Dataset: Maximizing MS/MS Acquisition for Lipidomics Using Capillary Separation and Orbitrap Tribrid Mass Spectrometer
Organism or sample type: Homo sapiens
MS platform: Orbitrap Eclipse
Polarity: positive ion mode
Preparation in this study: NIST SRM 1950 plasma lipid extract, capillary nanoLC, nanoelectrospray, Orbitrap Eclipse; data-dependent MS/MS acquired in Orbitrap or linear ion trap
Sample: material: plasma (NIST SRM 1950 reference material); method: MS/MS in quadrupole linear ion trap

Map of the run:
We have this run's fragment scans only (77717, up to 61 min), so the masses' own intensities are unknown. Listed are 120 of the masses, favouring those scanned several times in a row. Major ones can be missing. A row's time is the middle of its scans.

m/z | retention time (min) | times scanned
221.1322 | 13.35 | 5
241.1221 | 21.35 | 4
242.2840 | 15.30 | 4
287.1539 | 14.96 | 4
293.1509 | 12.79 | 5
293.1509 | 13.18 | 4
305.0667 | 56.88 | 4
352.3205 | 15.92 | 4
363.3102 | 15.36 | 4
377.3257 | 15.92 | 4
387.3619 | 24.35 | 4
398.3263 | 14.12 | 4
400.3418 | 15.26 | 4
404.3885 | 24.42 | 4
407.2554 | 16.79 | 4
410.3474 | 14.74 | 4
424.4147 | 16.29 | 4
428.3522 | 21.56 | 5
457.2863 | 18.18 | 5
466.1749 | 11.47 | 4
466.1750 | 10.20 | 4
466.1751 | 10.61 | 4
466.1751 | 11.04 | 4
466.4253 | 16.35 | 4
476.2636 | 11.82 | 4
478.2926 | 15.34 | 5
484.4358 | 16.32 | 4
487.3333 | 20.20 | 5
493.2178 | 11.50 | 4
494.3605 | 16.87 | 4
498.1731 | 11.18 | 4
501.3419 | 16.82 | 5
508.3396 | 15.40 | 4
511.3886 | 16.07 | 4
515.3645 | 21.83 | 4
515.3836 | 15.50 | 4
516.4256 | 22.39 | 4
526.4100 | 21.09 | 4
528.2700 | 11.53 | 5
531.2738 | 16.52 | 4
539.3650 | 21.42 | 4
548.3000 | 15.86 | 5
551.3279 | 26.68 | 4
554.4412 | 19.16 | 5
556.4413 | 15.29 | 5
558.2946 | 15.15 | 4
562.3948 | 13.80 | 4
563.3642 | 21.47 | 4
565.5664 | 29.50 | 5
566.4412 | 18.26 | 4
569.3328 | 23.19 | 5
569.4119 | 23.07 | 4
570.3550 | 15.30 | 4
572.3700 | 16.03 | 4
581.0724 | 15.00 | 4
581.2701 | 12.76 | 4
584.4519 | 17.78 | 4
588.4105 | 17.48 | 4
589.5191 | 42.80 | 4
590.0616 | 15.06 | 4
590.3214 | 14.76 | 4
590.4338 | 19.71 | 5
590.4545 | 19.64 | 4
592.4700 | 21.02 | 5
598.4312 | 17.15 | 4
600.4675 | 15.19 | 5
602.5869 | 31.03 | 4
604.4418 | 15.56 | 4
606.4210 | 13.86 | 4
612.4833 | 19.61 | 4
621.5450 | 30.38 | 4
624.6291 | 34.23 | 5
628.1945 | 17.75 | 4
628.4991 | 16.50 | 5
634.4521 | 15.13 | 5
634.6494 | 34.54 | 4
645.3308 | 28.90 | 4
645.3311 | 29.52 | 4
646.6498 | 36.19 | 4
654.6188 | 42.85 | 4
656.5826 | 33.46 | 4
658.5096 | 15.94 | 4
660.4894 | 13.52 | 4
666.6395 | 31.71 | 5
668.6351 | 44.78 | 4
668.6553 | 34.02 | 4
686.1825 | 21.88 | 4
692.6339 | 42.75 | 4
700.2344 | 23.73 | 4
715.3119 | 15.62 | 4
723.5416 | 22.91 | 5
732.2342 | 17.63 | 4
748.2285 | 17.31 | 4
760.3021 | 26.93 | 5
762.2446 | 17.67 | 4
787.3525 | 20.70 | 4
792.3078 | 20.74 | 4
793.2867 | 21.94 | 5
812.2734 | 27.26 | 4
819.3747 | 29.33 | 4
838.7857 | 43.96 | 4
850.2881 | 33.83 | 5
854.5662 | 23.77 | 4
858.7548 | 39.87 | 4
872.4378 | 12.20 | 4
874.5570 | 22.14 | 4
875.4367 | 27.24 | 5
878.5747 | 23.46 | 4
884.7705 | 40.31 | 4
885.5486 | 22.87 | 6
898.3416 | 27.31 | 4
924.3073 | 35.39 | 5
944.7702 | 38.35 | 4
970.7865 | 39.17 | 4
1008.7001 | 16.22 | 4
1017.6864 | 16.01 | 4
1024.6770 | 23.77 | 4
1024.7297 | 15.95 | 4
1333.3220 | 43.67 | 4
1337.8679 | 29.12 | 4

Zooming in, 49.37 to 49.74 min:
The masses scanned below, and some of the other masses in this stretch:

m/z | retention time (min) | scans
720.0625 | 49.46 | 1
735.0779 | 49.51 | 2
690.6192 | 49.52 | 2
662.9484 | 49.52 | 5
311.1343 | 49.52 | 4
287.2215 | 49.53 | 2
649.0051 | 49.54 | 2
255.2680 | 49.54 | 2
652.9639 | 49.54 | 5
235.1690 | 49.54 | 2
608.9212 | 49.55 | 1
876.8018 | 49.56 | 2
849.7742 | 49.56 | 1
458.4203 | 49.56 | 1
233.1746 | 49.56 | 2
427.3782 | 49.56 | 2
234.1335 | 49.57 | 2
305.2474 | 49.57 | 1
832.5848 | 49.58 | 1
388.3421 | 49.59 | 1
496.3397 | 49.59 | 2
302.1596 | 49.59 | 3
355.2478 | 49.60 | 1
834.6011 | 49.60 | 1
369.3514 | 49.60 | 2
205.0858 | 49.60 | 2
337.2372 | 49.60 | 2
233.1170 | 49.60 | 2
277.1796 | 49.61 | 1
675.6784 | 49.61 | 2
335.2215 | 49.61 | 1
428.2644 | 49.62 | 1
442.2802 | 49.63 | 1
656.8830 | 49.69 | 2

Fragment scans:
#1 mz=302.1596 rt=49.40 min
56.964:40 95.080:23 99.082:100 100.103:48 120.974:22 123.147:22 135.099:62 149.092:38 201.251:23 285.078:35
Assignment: Composition C14H24NO6+; not identified further. A better scan would help confirm this. Much of the strong signal is not assigned to this ion.

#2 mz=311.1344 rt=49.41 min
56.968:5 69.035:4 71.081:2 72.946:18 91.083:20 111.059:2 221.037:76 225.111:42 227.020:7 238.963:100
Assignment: Reads as siloxane background ion. A better scan would help confirm this.

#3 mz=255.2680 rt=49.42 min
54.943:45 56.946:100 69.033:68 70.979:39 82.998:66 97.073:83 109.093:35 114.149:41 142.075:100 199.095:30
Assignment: Not annotated.

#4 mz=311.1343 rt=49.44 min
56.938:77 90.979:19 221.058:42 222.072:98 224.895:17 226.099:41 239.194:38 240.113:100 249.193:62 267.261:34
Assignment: Reads as siloxane background ion. A better scan would help confirm this.

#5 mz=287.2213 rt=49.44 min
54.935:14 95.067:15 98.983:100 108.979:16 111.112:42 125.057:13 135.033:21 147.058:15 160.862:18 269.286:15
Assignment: Ion formula probably C16H31O4+. A better scan would help confirm this. Much of the strong signal is not assigned to this ion.

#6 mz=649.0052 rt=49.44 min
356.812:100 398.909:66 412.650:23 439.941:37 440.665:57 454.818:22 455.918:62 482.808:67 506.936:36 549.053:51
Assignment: Reads as inorganic or metal-containing ion.

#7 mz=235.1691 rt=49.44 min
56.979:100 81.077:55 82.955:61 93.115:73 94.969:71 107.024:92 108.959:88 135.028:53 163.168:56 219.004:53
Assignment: Ion formula probably C15H23O2+. Much of the strong signal is not assigned to this ion.

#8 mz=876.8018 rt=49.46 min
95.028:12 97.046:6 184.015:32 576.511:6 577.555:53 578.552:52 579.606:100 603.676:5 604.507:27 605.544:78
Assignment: Ion formula probably C55H106NO6+.

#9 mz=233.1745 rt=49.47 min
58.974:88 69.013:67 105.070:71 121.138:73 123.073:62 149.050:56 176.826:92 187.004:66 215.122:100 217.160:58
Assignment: Not annotated.

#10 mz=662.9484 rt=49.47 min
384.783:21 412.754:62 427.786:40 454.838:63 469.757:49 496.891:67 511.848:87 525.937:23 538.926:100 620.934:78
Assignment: Reads as inorganic or metal-containing ion.

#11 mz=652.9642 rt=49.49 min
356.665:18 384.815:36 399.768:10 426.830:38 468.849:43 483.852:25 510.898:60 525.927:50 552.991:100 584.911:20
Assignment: Reads as inorganic or metal-containing ion.

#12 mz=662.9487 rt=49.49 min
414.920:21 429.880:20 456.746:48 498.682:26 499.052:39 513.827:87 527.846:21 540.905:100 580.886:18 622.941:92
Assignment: Reads as inorganic or metal-containing ion.

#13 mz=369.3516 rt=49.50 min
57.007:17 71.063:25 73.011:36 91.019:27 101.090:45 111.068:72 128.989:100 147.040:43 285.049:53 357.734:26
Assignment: Ion formula probably C27H45+. May be an in-source fragment. Much of the strong signal is not assigned to this ion.

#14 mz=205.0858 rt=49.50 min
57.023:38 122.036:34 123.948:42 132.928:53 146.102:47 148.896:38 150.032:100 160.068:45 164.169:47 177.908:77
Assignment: Ion formula probably C12H13O3+. Much of the strong signal is not assigned to this ion.

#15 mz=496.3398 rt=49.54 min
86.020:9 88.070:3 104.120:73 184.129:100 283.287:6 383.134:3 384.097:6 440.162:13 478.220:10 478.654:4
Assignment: Ion formula probably C24H51NO7P+. A better scan would help confirm this. Much of the strong signal is not assigned to this ion.

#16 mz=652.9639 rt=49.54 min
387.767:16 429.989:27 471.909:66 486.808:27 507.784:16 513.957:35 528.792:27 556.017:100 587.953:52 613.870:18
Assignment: Reads as inorganic or metal-containing ion.

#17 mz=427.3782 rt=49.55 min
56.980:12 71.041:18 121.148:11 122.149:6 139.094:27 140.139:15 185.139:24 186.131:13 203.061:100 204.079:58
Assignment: Composition C26H51O4+; not identified further. A better scan would help confirm this. Much of the strong signal is not assigned to this ion.

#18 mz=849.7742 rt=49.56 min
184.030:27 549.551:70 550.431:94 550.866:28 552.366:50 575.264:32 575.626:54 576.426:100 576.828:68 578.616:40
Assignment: Ion formula probably C53H102NO6+. What was isolated is the M+1 isotope of that ion.

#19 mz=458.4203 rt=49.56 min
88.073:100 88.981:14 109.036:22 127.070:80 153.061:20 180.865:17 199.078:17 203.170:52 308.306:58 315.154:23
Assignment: Ion formula probably C27H56NO4+. Much of the strong signal is not assigned to this ion.

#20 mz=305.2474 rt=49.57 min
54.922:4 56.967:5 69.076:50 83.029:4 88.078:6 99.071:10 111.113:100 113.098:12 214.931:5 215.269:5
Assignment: Ion formula probably C20H33O2+. Much of the strong signal is not assigned to this ion.

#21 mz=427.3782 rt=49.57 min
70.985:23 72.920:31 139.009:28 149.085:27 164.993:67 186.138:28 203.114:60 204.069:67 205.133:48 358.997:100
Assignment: Composition C26H51O4+; not identified further. A better scan would help confirm this. Much of the strong signal is not assigned to this ion.

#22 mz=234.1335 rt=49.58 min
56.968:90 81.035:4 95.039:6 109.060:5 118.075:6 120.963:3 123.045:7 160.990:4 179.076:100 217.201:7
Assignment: Ion formula probably C10H20NO5+. Much of the strong signal is not assigned to this ion.

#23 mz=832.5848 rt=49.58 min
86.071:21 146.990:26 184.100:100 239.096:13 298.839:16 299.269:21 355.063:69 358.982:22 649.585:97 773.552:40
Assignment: Ion formula probably C48H83NO8P+. A better scan would help confirm this.

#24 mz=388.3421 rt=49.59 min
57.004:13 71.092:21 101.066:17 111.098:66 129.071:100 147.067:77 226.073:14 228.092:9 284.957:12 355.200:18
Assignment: Ion formula probably C22H46NO4+.

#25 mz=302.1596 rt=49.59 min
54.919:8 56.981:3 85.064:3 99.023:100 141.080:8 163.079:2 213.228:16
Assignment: C14H24NO6+; most likely C14H20O6 as [M+NH4]+. No structure assigned. A better scan would help confirm this.

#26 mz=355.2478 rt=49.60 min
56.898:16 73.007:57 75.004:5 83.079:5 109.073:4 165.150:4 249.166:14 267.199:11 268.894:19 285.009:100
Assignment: Reads as siloxane background ion. A better scan would help confirm this.

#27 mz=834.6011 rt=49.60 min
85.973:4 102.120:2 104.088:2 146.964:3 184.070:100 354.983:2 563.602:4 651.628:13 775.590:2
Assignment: Composition C48H85NO8P+; not identified further.

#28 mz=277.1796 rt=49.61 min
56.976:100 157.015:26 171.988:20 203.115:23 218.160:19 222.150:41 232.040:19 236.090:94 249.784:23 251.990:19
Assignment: Ion formula probably C17H25O3+. A better scan would help confirm this. Much of the strong signal is not assigned to this ion.

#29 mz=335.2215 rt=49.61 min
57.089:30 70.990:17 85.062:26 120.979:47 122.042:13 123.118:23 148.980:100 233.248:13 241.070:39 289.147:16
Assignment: Ion formula probably C20H31O4+. A better scan would help confirm this.

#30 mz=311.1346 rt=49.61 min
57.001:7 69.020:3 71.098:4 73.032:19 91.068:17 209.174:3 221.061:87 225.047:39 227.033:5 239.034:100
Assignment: Reads as siloxane background ion. A better scan would help confirm this.

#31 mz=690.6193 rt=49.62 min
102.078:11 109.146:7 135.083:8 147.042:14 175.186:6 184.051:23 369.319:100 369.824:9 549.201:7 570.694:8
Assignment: Ion formula probably C47H80NO2+. A better scan would help confirm this. Much of the strong signal is not assigned to this ion.

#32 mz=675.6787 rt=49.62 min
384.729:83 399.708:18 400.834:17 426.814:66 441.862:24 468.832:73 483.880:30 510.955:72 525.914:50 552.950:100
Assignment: Reads as inorganic or metal-containing ion.

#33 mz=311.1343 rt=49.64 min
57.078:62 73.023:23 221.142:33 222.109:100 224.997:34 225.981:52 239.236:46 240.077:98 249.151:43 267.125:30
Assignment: Reads as siloxane background ion. A better scan would help confirm this.

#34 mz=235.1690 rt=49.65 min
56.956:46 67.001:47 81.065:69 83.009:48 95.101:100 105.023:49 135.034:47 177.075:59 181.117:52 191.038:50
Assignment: Ion formula probably C15H23O2+. Much of the strong signal is not assigned to this ion.

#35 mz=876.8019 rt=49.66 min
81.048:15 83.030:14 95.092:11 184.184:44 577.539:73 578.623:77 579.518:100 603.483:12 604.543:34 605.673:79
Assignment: Ion formula probably C55H106NO6+.

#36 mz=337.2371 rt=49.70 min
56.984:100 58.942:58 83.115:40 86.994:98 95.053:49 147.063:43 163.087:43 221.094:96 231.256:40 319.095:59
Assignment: Ion formula probably C20H33O4+. Much of the strong signal is not assigned to this ion.

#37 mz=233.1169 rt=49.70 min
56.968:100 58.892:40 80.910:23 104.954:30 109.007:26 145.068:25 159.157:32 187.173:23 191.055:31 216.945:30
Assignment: No annotation.

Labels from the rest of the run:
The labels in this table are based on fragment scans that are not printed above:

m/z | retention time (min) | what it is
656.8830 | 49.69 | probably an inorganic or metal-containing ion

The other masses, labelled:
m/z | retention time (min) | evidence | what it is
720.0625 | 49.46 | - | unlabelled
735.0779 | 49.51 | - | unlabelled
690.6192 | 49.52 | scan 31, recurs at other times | tentatively C47H80NO2+ (the spectrum may be mixed) (perhaps background, or a peak's tail)
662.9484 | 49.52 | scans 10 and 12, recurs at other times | probably an inorganic or metal-containing ion (perhaps background, or a peak's tail)
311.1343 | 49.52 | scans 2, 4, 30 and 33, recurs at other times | probably a siloxane background ion (perhaps background, or a peak's tail)
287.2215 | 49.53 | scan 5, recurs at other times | tentatively C16H31O4+ (the spectrum may be mixed) (perhaps background, or a peak's tail)
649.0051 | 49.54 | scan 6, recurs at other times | probably an inorganic or metal-containing ion (perhaps background, or a peak's tail)
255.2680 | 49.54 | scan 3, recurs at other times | unlabelled (perhaps background, or a peak's tail)
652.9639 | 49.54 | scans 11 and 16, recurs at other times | probably an inorganic or metal-containing ion (perhaps background, or a peak's tail)
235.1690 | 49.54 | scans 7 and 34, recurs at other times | tentatively C15H23O2+ (the spectrum may be mixed) (perhaps background, or a peak's tail)
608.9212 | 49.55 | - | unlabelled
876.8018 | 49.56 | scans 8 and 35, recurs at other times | tentatively C55H106NO6+ (perhaps background, or a peak's tail)
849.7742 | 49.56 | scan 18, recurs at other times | perhaps an isotope peak of C53H102NO6+ (perhaps background, or a peak's tail)
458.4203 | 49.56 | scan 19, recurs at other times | tentatively C27H56NO4+ (the spectrum may be mixed) (perhaps background, or a peak's tail)
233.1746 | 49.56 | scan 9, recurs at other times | unlabelled (perhaps background, or a peak's tail)
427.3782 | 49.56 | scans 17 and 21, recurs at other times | probably C26H51O4+ (the spectrum may be mixed) (perhaps background, or a peak's tail)
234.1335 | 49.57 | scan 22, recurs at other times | tentatively C10H20NO5+ (the spectrum may be mixed) (perhaps background, or a peak's tail)
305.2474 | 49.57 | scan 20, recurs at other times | tentatively C20H33O2+ (the spectrum may be mixed) (perhaps background, or a peak's tail)
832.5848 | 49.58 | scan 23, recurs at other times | tentatively C48H83NO8P+ (perhaps background, or a peak's tail)
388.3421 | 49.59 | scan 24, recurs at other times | tentatively C22H46NO4+ (perhaps background, or a peak's tail)
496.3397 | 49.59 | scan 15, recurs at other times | tentatively C24H51NO7P+ (the spectrum may be mixed) (perhaps background, or a peak's tail)
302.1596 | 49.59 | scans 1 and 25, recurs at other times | probably C14H20O6 [M+NH4]+ (perhaps background, or a peak's tail)
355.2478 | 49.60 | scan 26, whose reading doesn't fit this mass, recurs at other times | unlabelled (perhaps background, or a peak's tail)
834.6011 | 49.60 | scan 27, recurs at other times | probably C48H85NO8P+ (perhaps background, or a peak's tail)
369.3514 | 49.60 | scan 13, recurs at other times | tentatively C27H45+ (the spectrum may be mixed) (perhaps background, or a peak's tail)
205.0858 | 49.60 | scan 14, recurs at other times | tentatively C12H13O3+ (the spectrum may be mixed) (perhaps background, or a peak's tail)
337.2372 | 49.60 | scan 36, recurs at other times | tentatively C20H33O4+ (the spectrum may be mixed) (perhaps background, or a peak's tail)
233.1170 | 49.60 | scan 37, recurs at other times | unlabelled (perhaps background, or a peak's tail)
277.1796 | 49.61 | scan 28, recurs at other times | tentatively C17H25O3+ (the spectrum may be mixed) (perhaps background, or a peak's tail)
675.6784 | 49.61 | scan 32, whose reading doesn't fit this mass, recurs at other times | unlabelled (perhaps background, or a peak's tail)
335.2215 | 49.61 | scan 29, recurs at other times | tentatively C20H31O4+ (perhaps background, or a peak's tail)
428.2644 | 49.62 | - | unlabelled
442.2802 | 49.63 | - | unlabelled